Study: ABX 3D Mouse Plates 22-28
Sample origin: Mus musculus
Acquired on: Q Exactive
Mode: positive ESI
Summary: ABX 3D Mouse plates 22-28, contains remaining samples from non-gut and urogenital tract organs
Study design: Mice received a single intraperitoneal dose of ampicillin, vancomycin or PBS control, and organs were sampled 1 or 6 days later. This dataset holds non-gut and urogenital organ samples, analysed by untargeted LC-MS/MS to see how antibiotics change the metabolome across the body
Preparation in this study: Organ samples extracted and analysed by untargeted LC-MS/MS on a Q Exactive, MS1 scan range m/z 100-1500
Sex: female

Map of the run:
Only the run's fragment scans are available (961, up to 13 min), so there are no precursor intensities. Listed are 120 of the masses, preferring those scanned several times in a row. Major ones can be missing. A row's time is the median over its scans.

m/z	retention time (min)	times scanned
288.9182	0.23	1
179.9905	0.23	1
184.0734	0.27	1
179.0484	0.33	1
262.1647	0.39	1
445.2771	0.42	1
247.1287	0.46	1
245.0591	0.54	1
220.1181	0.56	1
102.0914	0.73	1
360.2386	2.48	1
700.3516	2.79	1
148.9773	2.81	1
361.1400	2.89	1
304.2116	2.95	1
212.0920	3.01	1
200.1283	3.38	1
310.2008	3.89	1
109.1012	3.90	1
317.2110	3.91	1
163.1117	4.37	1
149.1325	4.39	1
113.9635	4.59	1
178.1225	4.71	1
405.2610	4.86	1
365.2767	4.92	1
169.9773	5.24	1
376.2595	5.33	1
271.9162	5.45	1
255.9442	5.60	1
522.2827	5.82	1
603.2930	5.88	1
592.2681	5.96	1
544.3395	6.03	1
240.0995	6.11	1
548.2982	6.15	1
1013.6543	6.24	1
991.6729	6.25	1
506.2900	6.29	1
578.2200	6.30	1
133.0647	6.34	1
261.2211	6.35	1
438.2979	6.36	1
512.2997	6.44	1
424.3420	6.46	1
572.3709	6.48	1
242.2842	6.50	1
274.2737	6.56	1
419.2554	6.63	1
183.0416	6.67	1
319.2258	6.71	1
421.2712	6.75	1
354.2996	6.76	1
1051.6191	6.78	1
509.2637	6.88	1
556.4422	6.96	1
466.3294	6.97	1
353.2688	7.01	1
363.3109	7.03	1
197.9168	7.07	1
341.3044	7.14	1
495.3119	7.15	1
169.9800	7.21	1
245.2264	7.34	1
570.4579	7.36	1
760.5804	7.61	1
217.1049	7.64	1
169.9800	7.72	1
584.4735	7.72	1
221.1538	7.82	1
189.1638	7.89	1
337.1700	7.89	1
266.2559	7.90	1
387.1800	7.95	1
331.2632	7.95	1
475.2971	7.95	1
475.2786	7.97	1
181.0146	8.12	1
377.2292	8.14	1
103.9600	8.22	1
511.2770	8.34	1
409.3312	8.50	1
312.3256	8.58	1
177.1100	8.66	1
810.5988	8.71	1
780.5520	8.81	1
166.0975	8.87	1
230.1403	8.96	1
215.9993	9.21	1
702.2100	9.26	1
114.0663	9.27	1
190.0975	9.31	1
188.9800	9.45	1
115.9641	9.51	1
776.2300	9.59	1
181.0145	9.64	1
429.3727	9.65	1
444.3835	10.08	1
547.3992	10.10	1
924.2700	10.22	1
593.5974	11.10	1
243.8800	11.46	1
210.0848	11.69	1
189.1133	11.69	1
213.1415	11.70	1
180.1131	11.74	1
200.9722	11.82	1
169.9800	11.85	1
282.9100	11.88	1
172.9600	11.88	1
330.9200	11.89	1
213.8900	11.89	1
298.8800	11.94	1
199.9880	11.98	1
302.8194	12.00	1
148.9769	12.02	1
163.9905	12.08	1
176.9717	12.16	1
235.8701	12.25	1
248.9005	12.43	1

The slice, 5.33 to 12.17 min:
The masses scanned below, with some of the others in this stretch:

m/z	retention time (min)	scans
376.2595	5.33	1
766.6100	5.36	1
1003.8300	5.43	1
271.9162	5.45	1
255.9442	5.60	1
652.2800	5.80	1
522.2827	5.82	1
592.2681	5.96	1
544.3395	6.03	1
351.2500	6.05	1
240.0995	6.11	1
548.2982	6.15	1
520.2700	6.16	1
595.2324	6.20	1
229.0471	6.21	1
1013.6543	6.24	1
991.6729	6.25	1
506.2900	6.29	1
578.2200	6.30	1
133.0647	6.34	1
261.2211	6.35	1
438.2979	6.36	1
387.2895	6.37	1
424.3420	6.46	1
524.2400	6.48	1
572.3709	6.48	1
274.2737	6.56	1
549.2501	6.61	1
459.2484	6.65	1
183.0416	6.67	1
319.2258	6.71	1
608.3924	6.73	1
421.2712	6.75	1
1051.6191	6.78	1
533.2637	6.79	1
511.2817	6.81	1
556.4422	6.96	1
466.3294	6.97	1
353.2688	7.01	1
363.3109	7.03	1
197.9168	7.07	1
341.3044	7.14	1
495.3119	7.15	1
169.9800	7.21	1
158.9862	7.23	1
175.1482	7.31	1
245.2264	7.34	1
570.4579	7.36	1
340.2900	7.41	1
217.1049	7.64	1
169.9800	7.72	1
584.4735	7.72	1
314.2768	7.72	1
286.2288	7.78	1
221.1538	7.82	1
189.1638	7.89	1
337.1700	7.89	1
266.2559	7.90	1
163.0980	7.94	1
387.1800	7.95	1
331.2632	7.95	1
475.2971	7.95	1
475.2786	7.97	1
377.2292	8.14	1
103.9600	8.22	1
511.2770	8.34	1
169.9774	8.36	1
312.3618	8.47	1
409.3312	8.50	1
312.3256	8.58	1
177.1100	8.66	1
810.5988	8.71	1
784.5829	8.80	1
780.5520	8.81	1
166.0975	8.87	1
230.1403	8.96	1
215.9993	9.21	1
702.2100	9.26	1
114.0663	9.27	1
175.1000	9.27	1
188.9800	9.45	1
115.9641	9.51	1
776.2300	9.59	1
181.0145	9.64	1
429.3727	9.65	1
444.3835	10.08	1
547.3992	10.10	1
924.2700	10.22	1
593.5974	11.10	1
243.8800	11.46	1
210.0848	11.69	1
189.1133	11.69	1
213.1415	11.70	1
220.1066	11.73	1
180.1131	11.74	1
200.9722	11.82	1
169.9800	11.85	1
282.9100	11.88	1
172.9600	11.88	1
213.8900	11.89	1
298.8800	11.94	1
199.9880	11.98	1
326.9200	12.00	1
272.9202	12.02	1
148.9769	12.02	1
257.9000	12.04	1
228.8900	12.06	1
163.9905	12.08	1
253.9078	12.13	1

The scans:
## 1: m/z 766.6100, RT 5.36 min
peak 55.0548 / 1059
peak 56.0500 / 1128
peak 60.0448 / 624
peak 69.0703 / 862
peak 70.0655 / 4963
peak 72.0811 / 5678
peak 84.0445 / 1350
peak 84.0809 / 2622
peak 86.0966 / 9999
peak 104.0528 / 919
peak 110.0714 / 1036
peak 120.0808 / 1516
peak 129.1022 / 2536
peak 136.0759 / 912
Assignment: Small ions: 136.0759 C8H10NO+, 129.1022 C6H13N2O+, 120.0808 C8H10N+, 110.0714 C5H8N3+, 86.0966 C5H12N+, 84.0809 C5H10N+, 84.0445 C4H6NO+, 72.0811 C4H10N+, 70.0655 C4H8N+, 69.0703 C5H9+, 60.0448 C2H6NO+, 56.0500 C3H6N+, 55.0548 C4H7+. Commonly read as 120.0808 (phenylalanine immonium), 86.0966 (leucine or isoleucine immonium), 84.0809 (lysine or pipecolate immonium), though other structures fit.

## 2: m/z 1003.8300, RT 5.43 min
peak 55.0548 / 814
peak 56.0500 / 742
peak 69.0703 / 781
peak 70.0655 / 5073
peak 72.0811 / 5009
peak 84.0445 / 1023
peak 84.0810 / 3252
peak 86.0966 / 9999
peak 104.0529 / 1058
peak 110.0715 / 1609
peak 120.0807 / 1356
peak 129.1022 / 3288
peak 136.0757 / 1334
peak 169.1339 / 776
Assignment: Small ions: 169.1339 C9H17N2O+, 136.0757 C8H10NO+, 129.1022 C6H13N2O+, 120.0807 C8H10N+, 110.0715 C5H8N3+, 86.0966 C5H12N+, 84.0810 C5H10N+, 84.0445 C4H6NO+, 72.0811 C4H10N+, 70.0655 C4H8N+, 69.0703 C5H9+, 56.0500 C3H6N+, 55.0548 C4H7+. Commonly read as 110.0715 (histidine immonium), 86.0966 (leucine or isoleucine immonium), 84.0810 (lysine or pipecolate immonium), though other structures fit.

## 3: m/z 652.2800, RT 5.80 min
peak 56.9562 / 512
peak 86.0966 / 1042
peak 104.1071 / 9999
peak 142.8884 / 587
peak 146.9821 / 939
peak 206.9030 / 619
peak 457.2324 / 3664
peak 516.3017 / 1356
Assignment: Small ions: 104.1071 C5H14NO+, 86.0966 C5H12N+. Commonly read as 104.1071 (choline), though other structures fit.

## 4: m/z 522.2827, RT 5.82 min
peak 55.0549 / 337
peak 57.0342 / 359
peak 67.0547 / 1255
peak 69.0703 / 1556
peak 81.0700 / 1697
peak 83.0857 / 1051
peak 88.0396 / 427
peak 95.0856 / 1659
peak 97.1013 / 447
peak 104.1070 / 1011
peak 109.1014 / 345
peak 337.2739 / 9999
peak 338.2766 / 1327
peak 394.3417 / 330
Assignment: Likely the lipid LPS 18:2 (C24H44NO9P, [M+H]+).
Assigned peaks:
337.2739 C21H37O3+ loss of C3H8NO6P
104.1070 C5H14NO+
97.1013 C7H13+
95.0856 C7H11+
88.0396 C3H6NO2+
83.0857 C6H11+
81.0700 C6H9+
69.0703 C5H9+
67.0547 C5H7+

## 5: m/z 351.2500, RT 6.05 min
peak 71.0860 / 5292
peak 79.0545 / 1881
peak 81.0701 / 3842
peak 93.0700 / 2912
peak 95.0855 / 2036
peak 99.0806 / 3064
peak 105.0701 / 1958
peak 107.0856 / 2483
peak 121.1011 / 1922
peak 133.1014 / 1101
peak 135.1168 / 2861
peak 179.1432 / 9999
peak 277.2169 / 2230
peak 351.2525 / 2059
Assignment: Candidate ion formulas, none certain: C19H36NaO4+, score 0.11. Small ions: 135.1168 C10H15+, 133.1014 C10H13+, 121.1011 C9H13+, 107.0856 C8H11+, 105.0701 C8H9+, 99.0806 C6H11O+, 95.0855 C7H11+, 93.0700 C7H9+, 81.0701 C6H9+, 79.0545 C6H7+, 71.0860 C5H11+.

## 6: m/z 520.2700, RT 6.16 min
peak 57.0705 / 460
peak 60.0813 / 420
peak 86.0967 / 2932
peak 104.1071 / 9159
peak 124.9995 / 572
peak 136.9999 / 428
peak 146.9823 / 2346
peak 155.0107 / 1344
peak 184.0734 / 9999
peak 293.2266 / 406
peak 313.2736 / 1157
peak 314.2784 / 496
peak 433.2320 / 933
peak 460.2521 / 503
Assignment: Small ions: 104.1071 C5H14NO+, 86.0967 C5H12N+. Commonly read as 104.1071 (choline), though other structures fit.

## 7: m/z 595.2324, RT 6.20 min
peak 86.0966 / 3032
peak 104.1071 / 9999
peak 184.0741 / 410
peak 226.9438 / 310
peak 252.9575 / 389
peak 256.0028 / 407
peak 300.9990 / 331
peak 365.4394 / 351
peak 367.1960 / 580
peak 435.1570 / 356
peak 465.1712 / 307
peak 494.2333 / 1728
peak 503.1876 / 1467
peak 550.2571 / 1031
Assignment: Small ions: 104.1071 C5H14NO+, 86.0966 C5H12N+. Commonly read as 104.1071 (choline), though other structures fit.

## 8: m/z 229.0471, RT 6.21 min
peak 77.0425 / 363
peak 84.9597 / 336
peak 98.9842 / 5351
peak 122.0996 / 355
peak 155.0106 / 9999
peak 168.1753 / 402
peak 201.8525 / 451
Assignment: Best ion formula, uncertain: C6H14O7P+.
Assigned peaks:
155.0106 C3H8O5P+ loss of C3H6O2
98.9842 H4O4P+ loss of C6H10O3

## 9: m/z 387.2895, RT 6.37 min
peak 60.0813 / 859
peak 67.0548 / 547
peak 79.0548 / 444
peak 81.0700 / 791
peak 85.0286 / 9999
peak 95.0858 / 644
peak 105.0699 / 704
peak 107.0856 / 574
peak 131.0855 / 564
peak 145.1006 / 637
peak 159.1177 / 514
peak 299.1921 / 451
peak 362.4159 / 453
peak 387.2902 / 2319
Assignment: Best ion formula, uncertain: C25H39O3+. This scan alone may not settle the call.
Assigned peaks:
387.2902 precursor
159.1177 C12H15+
145.1006 C11H13+
131.0855 C10H11+
107.0856 C8H11+
105.0699 C8H9+
95.0858 C7H11+
85.0286 C4H5O2+
81.0700 C6H9+
79.0548 C6H7+
67.0548 C5H7+

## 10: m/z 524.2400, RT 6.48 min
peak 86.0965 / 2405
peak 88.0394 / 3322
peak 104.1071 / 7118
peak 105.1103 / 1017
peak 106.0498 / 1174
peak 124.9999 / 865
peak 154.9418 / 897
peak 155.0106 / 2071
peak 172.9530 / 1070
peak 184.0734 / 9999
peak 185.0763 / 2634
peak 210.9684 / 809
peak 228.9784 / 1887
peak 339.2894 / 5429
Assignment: Small ions: 106.0498 C3H8NO3+, 104.1071 C5H14NO+, 88.0394 C3H6NO2+, 86.0965 C5H12N+. Commonly read as 104.1071 (choline), though other structures fit.

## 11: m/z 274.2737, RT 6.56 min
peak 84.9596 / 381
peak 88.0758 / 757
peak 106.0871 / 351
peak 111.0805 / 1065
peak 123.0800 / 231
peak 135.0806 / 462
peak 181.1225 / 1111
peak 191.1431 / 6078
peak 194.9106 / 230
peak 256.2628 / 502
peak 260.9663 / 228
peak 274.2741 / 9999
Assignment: Ion formula C16H36NO2+; adduct and structure open.

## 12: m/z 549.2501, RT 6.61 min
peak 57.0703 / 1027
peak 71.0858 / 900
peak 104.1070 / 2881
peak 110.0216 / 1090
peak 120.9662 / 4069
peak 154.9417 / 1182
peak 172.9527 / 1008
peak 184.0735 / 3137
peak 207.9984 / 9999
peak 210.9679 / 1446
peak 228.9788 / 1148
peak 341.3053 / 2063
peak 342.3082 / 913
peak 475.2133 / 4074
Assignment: Small ions: 104.1070 C5H14NO+, 71.0858 C5H11+, 57.0703 C4H9+. Commonly read as 104.1070 (choline), though other structures fit.

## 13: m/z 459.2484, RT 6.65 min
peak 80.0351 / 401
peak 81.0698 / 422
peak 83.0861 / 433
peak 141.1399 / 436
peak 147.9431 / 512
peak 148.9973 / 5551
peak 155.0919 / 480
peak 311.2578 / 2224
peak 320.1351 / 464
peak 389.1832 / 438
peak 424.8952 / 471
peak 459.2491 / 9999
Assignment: Ion C21H41NaO7P+, likely [M+Na]+ of C21H41O7P; structure open.
Assigned peaks:
459.2491 precursor
311.2578 C19H35O3+ loss of C2H6NaO4P
148.9973 C2H7NaO4P+
83.0861 C6H11+
81.0698 C6H9+

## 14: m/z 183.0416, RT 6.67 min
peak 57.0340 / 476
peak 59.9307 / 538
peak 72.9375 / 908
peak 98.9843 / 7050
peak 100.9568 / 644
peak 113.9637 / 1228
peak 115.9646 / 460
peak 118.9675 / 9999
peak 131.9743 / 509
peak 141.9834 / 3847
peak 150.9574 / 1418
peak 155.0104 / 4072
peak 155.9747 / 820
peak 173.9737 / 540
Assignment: Ion C5H12O5P+, likely [M+H]+ of C5H11O5P; structure open. Some main peaks are unassigned, so the spectrum may be mixed.

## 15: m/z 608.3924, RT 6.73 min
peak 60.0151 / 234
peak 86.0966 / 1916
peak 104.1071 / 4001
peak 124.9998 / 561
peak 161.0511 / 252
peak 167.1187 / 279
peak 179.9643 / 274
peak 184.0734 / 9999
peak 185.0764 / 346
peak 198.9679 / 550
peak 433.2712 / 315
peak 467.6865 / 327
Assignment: Tentatively the lipid PC 22:1;O (C30H58NO9P, [M+H]+).
Assigned peaks:
184.0734 C5H15NO4P+
124.9998 C2H6O4P+
104.1071 C5H14NO+
86.0966 C5H12N+

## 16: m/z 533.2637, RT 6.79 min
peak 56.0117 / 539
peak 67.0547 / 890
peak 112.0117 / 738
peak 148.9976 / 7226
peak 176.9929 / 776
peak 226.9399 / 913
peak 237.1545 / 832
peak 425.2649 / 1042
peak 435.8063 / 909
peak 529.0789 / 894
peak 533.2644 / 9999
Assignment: Ion C27H43NaO7P+, likely [M+Na]+ of C27H43O7P; structure open. Class: Glycerophospholipids. This scan alone may not settle the call.
Possible structures for C27H43O7P [M+Na]+ (probability):
CCC=CCC=CCC=CCC=CCC=CCC=CCCC(=O)OCC(O)COP(=O)(O)OCC (in silico): 0.15
CCC=CCC=CCC=CCC=CCC=CCC=CCCC(=O)OCC(O)COP(=O)(OC)OC: 0.03
not listed: 0.82
Assigned peaks:
533.2644 precursor
425.2649 C25H38NaO4+ loss of C2H5O3P
176.9929 C3H7NaO5P+
148.9976 C2H7NaO4P+
67.0547 C5H7+

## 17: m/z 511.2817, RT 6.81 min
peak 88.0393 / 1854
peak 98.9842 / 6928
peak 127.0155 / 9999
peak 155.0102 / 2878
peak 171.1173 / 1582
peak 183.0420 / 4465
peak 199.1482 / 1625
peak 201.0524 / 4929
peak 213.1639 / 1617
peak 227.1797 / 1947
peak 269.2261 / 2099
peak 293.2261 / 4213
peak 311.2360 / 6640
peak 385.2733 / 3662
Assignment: Elutes with scan 16, and the two masses fit one molecule, C27H43O7P, as [M+Na]+ there and [M+H]+ here. The ion is then C27H44O7P+.
Possible structures for C27H43O7P [M+H]+ (probability):
CCC=CCC=CCC=CCC=CCC=CCC=CCCC(=O)OCC(O)COP(=O)(O)OCC (in silico): 0.18
not listed: 0.82
Assigned peaks:
385.2733 C25H37O3+ loss of C2H7O4P
293.2261 C22H29+
269.2261 C20H29+
227.1797 C17H23+
213.1639 C16H21+
201.0524 C5H14O6P+
199.1482 C15H19+
183.0420 C5H12O5P+
171.1173 C13H15+
155.0102 C3H8O5P+
127.0155 C2H8O4P+
98.9842 H4O4P+

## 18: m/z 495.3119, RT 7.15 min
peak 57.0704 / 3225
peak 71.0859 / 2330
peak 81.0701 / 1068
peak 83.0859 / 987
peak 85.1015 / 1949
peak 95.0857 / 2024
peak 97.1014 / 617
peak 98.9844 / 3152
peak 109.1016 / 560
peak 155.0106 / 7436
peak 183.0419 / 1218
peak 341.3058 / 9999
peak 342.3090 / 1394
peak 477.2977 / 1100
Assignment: Small ions: 109.1016 C8H13+, 97.1014 C7H13+, 95.0857 C7H11+, 85.1015 C6H13+, 83.0859 C6H11+, 81.0701 C6H9+, 71.0859 C5H11+, 57.0704 C4H9+.

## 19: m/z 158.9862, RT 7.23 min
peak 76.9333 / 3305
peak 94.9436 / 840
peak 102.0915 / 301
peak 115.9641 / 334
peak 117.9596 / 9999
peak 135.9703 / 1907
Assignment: Reads as inorganic or metal-containing ion.

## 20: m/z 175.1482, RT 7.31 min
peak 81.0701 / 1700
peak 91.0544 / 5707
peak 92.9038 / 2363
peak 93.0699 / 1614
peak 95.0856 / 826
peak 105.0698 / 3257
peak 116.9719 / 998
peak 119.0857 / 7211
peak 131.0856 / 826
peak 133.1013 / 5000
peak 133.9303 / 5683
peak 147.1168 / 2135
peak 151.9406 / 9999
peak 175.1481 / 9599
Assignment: Ion formula C13H19+; adduct and structure open.
Assigned peaks:
175.1481 precursor
147.1168 C11H15+ loss of C2H4
133.1013 C10H13+ loss of C3H6
131.0856 C10H11+ loss of C3H8
119.0857 C9H11+ loss of C4H8
105.0698 C8H9+ loss of C5H10
95.0856 C7H11+ loss of C6H8
93.0699 C7H9+ loss of C6H10
91.0544 C7H7+ loss of C6H12
81.0701 C6H9+ loss of C7H10

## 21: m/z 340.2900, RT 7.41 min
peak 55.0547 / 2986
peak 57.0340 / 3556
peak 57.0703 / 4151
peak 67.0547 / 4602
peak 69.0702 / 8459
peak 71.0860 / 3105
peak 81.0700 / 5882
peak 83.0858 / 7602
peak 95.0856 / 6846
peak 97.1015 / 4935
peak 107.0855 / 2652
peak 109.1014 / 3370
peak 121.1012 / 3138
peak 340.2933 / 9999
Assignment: Small ions: 121.1012 C9H13+, 109.1014 C8H13+, 107.0855 C8H11+, 97.1015 C7H13+, 95.0856 C7H11+, 83.0858 C6H11+, 81.0700 C6H9+, 71.0860 C5H11+, 69.0702 C5H9+, 67.0547 C5H7+, 57.0703 C4H9+, 57.0340 C3H5O+, 55.0547 C4H7+.

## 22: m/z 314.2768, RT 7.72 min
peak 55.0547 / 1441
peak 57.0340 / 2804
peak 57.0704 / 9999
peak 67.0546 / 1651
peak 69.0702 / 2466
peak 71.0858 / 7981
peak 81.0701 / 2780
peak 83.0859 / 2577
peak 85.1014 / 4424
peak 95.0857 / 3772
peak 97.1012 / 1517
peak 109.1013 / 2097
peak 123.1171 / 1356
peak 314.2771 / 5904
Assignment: Tentatively the lipid MG 16:0 (C19H38O4, [M+H-H2O]+). What was isolated is the M+1 isotope of that ion.

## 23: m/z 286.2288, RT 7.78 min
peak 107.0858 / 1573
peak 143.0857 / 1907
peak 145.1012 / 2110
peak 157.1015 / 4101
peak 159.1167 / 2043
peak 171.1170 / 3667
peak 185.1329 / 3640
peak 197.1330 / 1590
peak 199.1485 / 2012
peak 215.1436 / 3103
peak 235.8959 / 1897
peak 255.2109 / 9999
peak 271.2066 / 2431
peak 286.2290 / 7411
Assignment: Small ions: 171.1170 C13H15+, 159.1167 C12H15+, 157.1015 C12H13+, 145.1012 C11H13+, 143.0857 C11H11+, 107.0858 C8H11+.

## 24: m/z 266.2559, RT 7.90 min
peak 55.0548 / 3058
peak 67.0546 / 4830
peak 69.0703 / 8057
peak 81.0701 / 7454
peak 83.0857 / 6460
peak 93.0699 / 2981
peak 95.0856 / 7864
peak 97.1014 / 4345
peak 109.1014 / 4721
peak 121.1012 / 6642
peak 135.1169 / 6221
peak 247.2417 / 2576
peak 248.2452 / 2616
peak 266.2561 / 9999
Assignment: Tentatively the lipid FA 18:1 (C18H34O2, [M+H-H2O]+). What was isolated is the M+1 isotope of that ion.

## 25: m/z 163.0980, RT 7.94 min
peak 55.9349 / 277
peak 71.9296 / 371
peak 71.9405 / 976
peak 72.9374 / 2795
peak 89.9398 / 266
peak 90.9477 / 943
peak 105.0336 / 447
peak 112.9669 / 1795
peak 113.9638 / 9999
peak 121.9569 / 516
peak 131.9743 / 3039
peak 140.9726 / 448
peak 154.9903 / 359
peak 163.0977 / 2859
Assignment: Best ion formula, uncertain: C8H11N4+. This spectrum alone may not be enough to confirm it. Some main peaks are unassigned, so the spectrum may be mixed.

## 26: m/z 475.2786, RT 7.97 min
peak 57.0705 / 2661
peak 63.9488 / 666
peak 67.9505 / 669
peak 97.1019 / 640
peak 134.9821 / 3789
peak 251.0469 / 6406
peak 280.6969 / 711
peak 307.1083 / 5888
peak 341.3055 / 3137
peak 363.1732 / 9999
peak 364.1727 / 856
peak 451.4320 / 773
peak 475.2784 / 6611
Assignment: Best ion formula, uncertain: C22H45NaO7P+.

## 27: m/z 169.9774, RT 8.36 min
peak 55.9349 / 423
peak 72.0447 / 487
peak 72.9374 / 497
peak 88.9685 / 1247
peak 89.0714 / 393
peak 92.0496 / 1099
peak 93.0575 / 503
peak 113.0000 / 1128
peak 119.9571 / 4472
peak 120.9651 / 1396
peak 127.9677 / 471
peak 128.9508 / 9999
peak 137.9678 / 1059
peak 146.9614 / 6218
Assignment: Reads as inorganic or metal-containing ion.

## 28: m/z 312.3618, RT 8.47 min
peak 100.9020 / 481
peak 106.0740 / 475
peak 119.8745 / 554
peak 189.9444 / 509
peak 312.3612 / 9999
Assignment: Best ion formula, uncertain: C21H46N+. This scan alone may not settle the call.

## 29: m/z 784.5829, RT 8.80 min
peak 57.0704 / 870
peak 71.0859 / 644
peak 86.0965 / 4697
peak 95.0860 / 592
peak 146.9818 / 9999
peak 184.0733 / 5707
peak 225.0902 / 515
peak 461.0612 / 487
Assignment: Ion formula C42H84NNaO8P+; adduct and structure open. Class: Glycerophospholipids.
Assigned peaks:
225.0902 C15H13O2+
146.9818 C2H5NaO4P+
95.0860 C7H11+
86.0965 C5H12N+
71.0859 C5H11+
57.0704 C4H9+

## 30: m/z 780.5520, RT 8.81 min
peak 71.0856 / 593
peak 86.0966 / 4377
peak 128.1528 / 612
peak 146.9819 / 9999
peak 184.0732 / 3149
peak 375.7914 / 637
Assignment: Best ion formula, uncertain: C42H80NNaO8P+. Class: Glycerophospholipids.
Assigned peaks:
146.9819 C2H5NaO4P+
86.0966 C5H12N+
71.0856 C5H11+

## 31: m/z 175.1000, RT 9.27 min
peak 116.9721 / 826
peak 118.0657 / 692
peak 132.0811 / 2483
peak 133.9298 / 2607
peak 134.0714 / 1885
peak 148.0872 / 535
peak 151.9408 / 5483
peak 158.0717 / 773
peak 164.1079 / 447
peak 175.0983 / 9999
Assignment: Small ions: 158.0717 C9H8N3+, 148.0872 C8H10N3+, 132.0811 C9H10N+, 118.0657 C8H8N+.

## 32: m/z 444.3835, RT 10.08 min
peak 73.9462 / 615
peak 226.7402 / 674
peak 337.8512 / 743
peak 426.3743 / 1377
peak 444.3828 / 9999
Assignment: Best ion formula, uncertain: C29H50NO2+.

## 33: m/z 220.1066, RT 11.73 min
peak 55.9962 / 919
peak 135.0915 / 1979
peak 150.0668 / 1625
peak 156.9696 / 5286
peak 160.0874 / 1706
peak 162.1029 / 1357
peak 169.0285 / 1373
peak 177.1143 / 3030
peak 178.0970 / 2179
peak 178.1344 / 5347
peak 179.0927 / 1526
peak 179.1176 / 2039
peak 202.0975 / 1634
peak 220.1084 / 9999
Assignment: Losses from the precursor: H2O to 202.0975, C2H2O to 178.0970. Small ions: 162.1029 C9H12N3+, 135.0915 C8H11N2+.

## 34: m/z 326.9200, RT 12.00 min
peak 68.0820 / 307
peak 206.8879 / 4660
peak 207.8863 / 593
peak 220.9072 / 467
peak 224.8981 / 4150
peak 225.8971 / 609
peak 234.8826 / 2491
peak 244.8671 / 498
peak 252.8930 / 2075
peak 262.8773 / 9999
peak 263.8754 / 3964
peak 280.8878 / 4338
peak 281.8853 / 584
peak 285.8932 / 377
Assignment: Reads as inorganic or metal-containing ion.

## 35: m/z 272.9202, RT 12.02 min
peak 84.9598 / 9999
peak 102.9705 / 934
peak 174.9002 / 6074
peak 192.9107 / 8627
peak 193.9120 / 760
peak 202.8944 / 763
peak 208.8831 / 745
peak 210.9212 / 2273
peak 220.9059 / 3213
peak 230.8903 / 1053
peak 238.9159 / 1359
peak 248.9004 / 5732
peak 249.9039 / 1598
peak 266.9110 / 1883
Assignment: Reads as inorganic or metal-containing ion.

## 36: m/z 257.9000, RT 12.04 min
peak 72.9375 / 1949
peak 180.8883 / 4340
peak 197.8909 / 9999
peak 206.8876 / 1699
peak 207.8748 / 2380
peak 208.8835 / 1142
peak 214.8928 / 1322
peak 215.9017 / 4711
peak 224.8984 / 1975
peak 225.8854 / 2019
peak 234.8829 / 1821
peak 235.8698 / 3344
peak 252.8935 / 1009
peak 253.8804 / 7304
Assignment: Reads as inorganic or metal-containing ion.

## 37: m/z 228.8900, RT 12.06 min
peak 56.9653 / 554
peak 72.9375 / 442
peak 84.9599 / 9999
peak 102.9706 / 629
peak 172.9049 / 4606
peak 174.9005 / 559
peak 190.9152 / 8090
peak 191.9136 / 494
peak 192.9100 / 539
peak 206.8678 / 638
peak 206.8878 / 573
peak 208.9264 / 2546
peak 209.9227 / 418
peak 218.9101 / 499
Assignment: Reads as inorganic or metal-containing ion.

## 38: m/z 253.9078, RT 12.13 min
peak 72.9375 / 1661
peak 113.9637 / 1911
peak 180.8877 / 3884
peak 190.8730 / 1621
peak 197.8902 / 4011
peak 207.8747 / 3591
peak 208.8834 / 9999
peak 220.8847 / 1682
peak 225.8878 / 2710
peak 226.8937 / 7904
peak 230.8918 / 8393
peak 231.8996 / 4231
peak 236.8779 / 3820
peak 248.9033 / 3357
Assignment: Reads as inorganic or metal-containing ion.

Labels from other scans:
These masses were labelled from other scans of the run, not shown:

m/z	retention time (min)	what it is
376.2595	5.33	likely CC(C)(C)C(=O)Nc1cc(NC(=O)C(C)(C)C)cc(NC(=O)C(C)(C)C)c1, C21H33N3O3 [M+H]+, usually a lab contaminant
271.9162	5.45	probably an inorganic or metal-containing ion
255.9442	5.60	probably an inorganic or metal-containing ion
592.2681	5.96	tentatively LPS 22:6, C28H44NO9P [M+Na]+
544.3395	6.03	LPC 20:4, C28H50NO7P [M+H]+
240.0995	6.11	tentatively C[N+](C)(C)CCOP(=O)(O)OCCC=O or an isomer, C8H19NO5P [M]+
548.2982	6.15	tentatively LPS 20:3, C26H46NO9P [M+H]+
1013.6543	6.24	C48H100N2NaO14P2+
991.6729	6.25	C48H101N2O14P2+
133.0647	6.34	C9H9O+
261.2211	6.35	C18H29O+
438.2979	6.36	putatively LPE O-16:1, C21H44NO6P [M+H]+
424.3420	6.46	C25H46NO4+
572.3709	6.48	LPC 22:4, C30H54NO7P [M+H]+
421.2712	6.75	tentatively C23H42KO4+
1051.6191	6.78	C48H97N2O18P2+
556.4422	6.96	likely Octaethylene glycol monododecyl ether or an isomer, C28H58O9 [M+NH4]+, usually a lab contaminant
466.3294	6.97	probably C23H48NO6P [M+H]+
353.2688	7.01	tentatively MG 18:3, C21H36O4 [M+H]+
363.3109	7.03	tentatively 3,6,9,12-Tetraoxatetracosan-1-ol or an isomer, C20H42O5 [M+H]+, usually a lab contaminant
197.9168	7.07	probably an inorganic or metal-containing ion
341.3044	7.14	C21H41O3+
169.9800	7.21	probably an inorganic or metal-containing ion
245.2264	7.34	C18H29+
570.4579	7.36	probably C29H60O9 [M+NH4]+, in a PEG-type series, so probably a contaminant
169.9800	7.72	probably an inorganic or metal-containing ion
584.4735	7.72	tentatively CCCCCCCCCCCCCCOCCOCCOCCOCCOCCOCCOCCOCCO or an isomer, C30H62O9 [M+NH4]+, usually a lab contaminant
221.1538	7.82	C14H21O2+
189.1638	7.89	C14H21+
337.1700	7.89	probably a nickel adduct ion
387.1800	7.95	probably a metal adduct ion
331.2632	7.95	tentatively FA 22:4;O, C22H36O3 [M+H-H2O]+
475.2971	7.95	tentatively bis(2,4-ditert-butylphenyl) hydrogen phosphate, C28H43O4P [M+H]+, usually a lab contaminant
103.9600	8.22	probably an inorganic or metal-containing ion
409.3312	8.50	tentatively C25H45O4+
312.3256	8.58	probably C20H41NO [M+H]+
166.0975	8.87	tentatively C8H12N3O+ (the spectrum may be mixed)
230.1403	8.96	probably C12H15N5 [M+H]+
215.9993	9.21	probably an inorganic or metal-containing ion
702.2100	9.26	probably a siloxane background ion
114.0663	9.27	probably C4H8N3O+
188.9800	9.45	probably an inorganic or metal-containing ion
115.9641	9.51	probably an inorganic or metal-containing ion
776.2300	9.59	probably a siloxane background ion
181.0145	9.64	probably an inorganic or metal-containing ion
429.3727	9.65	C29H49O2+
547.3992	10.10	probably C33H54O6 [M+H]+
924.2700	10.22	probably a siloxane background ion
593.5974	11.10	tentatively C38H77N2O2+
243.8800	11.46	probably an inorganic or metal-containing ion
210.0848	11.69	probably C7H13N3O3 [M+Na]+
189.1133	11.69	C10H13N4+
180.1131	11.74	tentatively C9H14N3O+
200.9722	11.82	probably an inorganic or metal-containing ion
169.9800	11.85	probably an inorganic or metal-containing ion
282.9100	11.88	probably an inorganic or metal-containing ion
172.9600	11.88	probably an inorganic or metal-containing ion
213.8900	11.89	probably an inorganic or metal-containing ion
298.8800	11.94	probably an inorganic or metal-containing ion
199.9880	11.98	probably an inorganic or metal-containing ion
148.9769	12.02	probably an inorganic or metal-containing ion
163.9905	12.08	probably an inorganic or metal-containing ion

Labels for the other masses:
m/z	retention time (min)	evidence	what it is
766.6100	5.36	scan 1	unlabelled
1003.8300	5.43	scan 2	unlabelled
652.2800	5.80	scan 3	unlabelled
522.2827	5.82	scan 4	likely LPS 18:2, C24H44NO9P [M+H]+
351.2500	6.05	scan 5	unlabelled
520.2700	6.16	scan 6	unlabelled
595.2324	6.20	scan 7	unlabelled
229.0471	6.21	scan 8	tentatively C6H14O7P+
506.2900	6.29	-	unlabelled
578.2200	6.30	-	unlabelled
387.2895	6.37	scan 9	tentatively C25H39O3+
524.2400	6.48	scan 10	unlabelled
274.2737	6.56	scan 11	probably C16H36NO2+
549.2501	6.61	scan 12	unlabelled
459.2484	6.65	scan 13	probably C21H41O7P [M+Na]+
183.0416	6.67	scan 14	probably C5H11O5P [M+H]+ (the spectrum may be mixed)
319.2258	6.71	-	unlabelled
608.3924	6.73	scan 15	tentatively PC 22:1;O, C30H58NO9P [M+H]+
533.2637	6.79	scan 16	probably C27H43O7P [M+Na]+
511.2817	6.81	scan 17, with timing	probably [M+H]+ of the molecule that gives 533.2637 (C27H43O7P)
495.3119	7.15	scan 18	unlabelled
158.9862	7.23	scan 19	probably an inorganic or metal-containing ion
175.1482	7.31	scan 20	C13H19+
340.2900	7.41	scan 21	unlabelled
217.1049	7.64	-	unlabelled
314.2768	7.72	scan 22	perhaps an isotope peak of C19H37O3+
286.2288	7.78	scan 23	unlabelled
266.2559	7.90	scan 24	perhaps an isotope peak of C18H33O+
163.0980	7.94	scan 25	tentatively C8H11N4+ (the spectrum may be mixed)
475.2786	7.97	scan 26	tentatively C22H45NaO7P+
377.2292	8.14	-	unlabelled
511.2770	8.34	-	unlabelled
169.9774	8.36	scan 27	probably an inorganic or metal-containing ion
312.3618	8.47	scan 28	tentatively C21H46N+
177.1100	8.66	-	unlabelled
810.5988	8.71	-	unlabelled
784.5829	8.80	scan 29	C42H84NNaO8P+
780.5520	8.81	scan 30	tentatively C42H80NNaO8P+
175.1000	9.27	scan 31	unlabelled
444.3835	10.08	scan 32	tentatively C29H50NO2+
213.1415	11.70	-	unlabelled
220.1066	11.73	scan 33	unlabelled
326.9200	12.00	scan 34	probably an inorganic or metal-containing ion
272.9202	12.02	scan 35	probably an inorganic or metal-containing ion
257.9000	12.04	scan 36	probably an inorganic or metal-containing ion
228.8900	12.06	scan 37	probably an inorganic or metal-containing ion
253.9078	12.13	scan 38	probably an inorganic or metal-containing ion

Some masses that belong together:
- At 6.79 min, 2 masses probably come from one molecule, C27H43O7P: 533.2637 [M+Na]+ and 511.2817 [M+H]+.